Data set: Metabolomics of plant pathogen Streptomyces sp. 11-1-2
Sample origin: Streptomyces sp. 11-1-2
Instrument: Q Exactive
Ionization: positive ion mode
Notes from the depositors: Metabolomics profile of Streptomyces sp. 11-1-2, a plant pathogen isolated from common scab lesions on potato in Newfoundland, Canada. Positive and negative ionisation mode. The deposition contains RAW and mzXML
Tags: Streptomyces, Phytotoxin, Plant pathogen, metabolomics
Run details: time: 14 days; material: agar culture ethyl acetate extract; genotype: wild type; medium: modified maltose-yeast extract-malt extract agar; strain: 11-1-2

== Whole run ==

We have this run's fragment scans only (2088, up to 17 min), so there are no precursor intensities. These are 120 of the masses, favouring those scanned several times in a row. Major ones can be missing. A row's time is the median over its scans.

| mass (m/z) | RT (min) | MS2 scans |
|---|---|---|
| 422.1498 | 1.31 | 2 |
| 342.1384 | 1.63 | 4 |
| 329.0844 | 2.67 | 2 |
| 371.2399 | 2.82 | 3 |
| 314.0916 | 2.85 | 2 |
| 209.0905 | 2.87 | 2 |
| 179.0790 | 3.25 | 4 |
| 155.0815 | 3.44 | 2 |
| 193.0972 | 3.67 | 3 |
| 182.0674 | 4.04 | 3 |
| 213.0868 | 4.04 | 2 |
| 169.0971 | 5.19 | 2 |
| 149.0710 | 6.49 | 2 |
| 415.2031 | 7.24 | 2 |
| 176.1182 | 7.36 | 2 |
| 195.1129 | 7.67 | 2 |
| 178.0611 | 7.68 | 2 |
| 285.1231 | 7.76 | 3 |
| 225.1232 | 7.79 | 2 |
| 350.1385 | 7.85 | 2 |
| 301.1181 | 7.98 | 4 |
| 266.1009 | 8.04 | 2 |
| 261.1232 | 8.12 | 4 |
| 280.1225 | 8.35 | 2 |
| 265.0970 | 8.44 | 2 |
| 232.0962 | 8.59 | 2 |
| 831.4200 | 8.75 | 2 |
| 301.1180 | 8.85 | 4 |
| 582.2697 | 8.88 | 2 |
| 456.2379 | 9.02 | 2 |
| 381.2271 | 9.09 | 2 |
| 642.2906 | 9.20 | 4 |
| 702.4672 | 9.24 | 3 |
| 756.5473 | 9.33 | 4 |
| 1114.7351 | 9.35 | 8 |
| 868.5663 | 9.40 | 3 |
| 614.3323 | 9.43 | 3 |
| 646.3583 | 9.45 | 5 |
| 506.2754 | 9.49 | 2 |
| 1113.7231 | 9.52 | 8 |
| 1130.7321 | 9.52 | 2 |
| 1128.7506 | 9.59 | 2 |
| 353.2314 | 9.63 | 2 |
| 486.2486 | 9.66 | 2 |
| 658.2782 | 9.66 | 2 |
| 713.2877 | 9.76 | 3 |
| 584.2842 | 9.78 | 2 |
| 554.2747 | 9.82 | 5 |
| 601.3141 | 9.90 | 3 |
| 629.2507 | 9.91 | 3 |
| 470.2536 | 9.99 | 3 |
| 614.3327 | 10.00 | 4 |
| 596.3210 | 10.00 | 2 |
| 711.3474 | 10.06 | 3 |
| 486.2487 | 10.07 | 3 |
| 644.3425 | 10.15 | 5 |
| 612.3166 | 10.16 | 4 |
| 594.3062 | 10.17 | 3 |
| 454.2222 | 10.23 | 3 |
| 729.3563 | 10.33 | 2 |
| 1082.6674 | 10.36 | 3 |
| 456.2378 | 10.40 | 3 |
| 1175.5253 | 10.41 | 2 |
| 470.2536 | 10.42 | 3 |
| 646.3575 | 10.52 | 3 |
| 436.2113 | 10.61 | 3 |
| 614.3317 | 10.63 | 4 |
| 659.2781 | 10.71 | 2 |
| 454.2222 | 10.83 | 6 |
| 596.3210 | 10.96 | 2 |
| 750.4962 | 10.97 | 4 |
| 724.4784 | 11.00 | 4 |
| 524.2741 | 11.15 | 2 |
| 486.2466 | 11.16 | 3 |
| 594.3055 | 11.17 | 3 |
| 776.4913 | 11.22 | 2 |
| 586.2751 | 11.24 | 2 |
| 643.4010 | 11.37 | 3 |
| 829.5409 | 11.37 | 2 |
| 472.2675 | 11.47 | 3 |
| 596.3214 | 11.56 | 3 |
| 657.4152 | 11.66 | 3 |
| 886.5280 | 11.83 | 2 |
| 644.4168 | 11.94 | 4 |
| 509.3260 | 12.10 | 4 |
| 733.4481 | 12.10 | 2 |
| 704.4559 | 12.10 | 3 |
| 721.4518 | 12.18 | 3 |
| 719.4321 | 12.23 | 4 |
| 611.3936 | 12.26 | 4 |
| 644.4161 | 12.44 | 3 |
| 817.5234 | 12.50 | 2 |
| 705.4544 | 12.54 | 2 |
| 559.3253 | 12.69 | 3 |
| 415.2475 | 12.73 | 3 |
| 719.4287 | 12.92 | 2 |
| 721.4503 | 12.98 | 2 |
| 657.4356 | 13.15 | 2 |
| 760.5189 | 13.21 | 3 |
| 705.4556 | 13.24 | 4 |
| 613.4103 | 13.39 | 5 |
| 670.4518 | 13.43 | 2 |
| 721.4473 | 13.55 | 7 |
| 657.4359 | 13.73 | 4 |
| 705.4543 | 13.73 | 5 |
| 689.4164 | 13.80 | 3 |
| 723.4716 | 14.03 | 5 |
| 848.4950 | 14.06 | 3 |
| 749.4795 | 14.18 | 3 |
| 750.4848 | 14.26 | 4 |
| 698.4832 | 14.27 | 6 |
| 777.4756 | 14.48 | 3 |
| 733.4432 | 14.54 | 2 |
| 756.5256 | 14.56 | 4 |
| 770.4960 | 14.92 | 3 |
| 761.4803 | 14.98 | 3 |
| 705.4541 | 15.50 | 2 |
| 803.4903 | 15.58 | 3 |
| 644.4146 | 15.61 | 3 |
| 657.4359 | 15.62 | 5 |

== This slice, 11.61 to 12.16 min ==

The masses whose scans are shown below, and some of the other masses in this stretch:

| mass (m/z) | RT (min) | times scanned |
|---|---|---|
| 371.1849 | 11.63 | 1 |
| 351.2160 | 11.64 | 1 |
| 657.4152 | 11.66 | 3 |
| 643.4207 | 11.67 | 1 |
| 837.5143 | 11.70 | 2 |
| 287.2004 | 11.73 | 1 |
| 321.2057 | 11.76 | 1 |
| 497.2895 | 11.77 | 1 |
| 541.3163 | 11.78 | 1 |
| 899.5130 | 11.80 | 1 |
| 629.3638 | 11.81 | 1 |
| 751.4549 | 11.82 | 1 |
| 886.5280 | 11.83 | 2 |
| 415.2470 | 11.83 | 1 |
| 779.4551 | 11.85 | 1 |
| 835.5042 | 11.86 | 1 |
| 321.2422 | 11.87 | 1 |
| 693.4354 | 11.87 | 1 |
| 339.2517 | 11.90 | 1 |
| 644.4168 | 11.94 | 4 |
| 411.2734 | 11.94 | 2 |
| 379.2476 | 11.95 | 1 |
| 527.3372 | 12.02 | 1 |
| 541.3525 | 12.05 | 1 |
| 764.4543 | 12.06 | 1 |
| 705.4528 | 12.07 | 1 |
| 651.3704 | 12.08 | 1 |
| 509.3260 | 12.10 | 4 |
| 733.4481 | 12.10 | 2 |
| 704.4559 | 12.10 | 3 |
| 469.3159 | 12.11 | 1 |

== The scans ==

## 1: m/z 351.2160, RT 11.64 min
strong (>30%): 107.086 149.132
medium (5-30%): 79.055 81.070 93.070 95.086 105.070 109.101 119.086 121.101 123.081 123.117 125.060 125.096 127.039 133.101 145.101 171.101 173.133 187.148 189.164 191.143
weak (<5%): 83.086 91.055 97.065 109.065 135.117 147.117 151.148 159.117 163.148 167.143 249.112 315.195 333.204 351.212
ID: Peaks explained: 149.132 C11H17+, 121.101 C9H13+, 109.101 C8H13+, 107.086 C8H11+. Ion formula C20H31O5+; adduct and structure open.

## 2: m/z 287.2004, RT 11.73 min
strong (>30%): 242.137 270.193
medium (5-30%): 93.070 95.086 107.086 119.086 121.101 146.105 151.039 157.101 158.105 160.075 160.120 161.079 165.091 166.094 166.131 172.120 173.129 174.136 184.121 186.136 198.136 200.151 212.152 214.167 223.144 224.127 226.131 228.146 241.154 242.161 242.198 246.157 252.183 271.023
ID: Fragments with one fitting formula: 157.101 C12H13+, 121.101 C9H13+, 119.086 C9H11+, 95.086 C7H11+, 93.070 C7H9+.

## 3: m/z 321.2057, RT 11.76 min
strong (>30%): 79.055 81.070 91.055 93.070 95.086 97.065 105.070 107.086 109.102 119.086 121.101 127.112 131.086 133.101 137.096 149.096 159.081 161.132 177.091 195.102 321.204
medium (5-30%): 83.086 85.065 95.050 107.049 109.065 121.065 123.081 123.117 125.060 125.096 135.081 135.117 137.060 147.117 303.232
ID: Assigned product ions: 149.096 C10H13O+, 121.101 C9H13+, 97.065 C6H9O+. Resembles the [M+H-H2O]+ spectrum of FA 18:3;O2 (m/z 293.2111); the precursor differs by +CO. 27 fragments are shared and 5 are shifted. Ion formula C19H29O4+. The link is tentative.

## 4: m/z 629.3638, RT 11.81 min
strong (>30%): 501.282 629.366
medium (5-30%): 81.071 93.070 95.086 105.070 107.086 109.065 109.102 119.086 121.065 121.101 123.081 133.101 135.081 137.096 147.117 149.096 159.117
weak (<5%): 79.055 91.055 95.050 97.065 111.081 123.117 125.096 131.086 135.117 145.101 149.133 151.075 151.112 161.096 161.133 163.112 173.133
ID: Fragments with one fitting formula: 149.096 C10H13O+, 109.102 C8H13+, 107.086 C8H11+, 95.086 C7H11+, 93.070 C7H9+. Ranked ion formulas (unconfirmed): C31H53N2O11+, score 0.44; C29H58O12P+, score 0.09.

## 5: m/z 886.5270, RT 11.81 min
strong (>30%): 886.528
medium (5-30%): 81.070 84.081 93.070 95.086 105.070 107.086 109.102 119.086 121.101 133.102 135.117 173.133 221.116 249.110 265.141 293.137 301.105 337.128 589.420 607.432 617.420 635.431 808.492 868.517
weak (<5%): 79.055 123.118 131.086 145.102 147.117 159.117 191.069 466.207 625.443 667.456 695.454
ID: Mass differences fit H2O to 868.517. Fragments with one fitting formula: 121.101 C9H13+, 107.086 C8H11+, 95.086 C7H11+, 93.070 C7H9+, 81.070 C6H9+.

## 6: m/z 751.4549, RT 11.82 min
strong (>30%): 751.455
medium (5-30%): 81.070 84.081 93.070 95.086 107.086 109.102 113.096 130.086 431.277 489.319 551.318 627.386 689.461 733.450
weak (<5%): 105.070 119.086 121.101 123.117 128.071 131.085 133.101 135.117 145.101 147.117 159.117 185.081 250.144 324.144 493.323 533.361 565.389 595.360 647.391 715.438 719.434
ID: Fragments with one fitting formula: 130.086 C6H12NO2+, 113.096 C7H13O+, 95.086 C7H11+, 93.070 C7H9+, 84.081 C5H10N+.

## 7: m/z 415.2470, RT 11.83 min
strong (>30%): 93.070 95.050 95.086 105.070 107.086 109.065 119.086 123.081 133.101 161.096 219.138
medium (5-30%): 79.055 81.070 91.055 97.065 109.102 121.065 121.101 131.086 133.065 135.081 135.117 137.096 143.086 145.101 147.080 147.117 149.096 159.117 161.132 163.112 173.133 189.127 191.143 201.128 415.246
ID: Fragment formulas: 161.096 C11H13O+, 119.086 C9H11+. Ion formula C25H35O5+; adduct and structure open.

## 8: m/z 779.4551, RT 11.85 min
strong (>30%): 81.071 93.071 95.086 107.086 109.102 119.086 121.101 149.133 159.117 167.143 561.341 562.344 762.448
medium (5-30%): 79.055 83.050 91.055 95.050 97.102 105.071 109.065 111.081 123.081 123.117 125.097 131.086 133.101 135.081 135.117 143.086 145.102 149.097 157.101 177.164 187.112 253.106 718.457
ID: Fragments with one fitting formula: 159.117 C12H15+, 149.133 C11H17+, 109.102 C8H13+, 107.086 C8H11+, 95.086 C7H11+.

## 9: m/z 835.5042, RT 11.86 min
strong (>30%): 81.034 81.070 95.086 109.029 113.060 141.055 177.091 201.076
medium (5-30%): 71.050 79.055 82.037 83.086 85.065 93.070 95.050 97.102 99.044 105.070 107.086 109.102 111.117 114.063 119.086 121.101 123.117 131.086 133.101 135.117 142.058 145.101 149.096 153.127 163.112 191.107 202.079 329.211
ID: Fragments with one fitting formula: 141.055 C7H9O3+, 113.060 C6H9O2+, 95.086 C7H11+, 81.070 C6H9+, 81.034 C5H5O+.

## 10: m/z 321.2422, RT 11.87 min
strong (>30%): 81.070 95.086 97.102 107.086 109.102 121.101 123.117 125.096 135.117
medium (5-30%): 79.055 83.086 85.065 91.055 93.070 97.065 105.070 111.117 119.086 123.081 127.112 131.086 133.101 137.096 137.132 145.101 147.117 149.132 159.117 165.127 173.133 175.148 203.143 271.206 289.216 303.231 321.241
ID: Assigned product ions: 125.096 C8H13O+, 109.102 C8H13+, 95.086 C7H11+, 81.070 C6H9+. Ion formula C20H33O3+; adduct and structure open. Likely class: Prenol lipids.

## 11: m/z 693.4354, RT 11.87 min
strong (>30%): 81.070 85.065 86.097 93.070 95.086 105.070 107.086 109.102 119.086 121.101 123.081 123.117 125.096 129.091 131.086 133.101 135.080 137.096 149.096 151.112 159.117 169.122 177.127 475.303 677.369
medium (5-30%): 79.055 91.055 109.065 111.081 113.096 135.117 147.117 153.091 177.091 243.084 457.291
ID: Fragments with one fitting formula: 133.101 C10H13+, 129.091 C7H13O2+, 125.096 C8H13O+, 107.086 C8H11+, 95.086 C7H11+.

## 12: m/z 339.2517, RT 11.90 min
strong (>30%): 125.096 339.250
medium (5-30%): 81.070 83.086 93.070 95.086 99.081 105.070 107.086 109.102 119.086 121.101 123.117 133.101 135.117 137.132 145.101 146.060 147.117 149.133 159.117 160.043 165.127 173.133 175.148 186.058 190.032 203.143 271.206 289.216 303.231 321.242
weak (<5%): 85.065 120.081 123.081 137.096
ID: Mass differences fit H2O to 321.242, 2 H2O to 303.231. Ranked ion formulas (unconfirmed): C20H35O4+, score 0.84. If right, neutral C20H34O4, [M+H]+. If C20H35O4+: fragments: 321.242 C20H33O3+, 125.096 C8H13O+, 107.086 C8H11+, 95.086 C7H11+. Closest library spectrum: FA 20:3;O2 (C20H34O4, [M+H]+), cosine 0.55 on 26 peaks; too weak to name it. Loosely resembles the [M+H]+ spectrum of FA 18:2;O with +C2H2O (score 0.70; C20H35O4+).

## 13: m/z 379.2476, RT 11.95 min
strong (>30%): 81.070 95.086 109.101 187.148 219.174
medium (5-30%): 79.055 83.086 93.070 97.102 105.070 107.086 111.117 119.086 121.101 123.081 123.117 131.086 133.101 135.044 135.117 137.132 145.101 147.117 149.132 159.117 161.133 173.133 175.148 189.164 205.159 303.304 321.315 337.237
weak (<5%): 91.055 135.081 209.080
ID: Ion formula C22H35O5+; adduct and structure open.

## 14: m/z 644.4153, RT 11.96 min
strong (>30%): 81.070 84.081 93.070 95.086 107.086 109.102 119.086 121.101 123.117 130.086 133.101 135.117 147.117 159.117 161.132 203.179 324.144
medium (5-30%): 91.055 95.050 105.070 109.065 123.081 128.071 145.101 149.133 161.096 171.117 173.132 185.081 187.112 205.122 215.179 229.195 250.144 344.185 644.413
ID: Fragment formulas: 130.086 C6H12NO2+, 107.086 C8H11+, 95.086 C7H11+, 84.081 C5H10N+. Ion formula C37H58NO8+; adduct and structure open.

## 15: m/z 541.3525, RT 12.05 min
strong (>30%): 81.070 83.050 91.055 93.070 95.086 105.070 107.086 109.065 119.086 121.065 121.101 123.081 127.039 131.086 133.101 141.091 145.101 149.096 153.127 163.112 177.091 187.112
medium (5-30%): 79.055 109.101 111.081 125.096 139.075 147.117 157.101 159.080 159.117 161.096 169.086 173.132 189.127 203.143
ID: Assigned product ions: 123.081 C8H11O+, 93.070 C7H9+. Ion C33H49O6+, likely [M+H]+ of C33H48O6; structure open.
Structure candidates for C33H48O6 [M+H]+, most likely first:
Leptomycin, CCC(C=CC1OC(=O)C=CC1C)=CC(C)CC=CC(C)=CC(C)C(=O)C(C)C(O)C(C)CC(C)=CC(=O)O 15%
other 85%

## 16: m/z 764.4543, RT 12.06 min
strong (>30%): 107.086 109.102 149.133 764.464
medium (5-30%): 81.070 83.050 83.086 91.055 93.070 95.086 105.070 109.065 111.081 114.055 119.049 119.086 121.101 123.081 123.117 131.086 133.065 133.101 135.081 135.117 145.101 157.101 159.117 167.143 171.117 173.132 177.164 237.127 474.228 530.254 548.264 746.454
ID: Fragments with one fitting formula: 149.133 C11H17+, 121.101 C9H13+, 114.055 C5H8NO2+, 109.102 C8H13+, 107.086 C8H11+.

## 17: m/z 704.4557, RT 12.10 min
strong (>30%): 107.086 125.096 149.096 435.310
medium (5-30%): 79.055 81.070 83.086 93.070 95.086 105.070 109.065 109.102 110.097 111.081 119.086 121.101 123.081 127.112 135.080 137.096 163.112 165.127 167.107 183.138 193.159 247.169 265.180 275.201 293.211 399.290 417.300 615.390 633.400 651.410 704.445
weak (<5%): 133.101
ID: Fragments with one fitting formula: 149.096 C10H13O+, 125.096 C8H13O+, 123.081 C8H11O+, 107.086 C8H11+, 95.086 C7H11+. Ranked ion formulas (unconfirmed): C36H66NO12+, score 0.21.

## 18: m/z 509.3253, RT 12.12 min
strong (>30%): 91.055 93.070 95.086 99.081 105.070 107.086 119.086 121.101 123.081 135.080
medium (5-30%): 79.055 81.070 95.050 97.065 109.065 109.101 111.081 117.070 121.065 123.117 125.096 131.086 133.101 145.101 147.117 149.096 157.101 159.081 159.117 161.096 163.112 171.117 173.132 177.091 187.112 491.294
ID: Assigned ions: 135.080 C9H11O+, 121.101 C9H13+, 107.086 C8H11+, 93.070 C7H9+. Ion formula probably C32H45O5+.

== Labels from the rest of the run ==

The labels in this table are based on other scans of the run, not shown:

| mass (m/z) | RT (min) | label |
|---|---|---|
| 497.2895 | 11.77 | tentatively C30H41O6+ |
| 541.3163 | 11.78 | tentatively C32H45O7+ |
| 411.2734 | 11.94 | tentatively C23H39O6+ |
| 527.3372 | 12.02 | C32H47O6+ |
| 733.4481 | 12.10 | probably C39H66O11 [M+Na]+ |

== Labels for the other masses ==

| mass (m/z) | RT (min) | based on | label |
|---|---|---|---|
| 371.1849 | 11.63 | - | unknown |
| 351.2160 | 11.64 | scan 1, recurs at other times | C20H31O5+ (perhaps background, or a peak's tail) |
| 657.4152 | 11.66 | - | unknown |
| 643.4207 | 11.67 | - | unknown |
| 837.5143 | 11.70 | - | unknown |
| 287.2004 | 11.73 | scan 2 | unknown |
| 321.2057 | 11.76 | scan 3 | C19H29O4+ |
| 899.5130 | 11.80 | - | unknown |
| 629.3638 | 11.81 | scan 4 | unknown |
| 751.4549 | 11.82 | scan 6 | unknown |
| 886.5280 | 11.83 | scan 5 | unknown |
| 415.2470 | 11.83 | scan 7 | C25H35O5+ |
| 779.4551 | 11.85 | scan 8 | unknown |
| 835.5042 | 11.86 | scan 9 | unknown |
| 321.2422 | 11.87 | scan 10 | C20H33O3+ |
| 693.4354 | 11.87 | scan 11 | unknown |
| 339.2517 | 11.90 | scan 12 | unknown |
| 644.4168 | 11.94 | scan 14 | C37H58NO8+ |
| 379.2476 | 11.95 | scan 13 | C22H35O5+ |
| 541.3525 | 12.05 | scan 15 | probably C33H48O6 [M+H]+ |
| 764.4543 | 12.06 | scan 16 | unknown |
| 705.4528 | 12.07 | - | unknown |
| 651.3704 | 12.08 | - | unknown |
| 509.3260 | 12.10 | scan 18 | tentatively C32H45O5+ |
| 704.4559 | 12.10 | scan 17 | unknown |
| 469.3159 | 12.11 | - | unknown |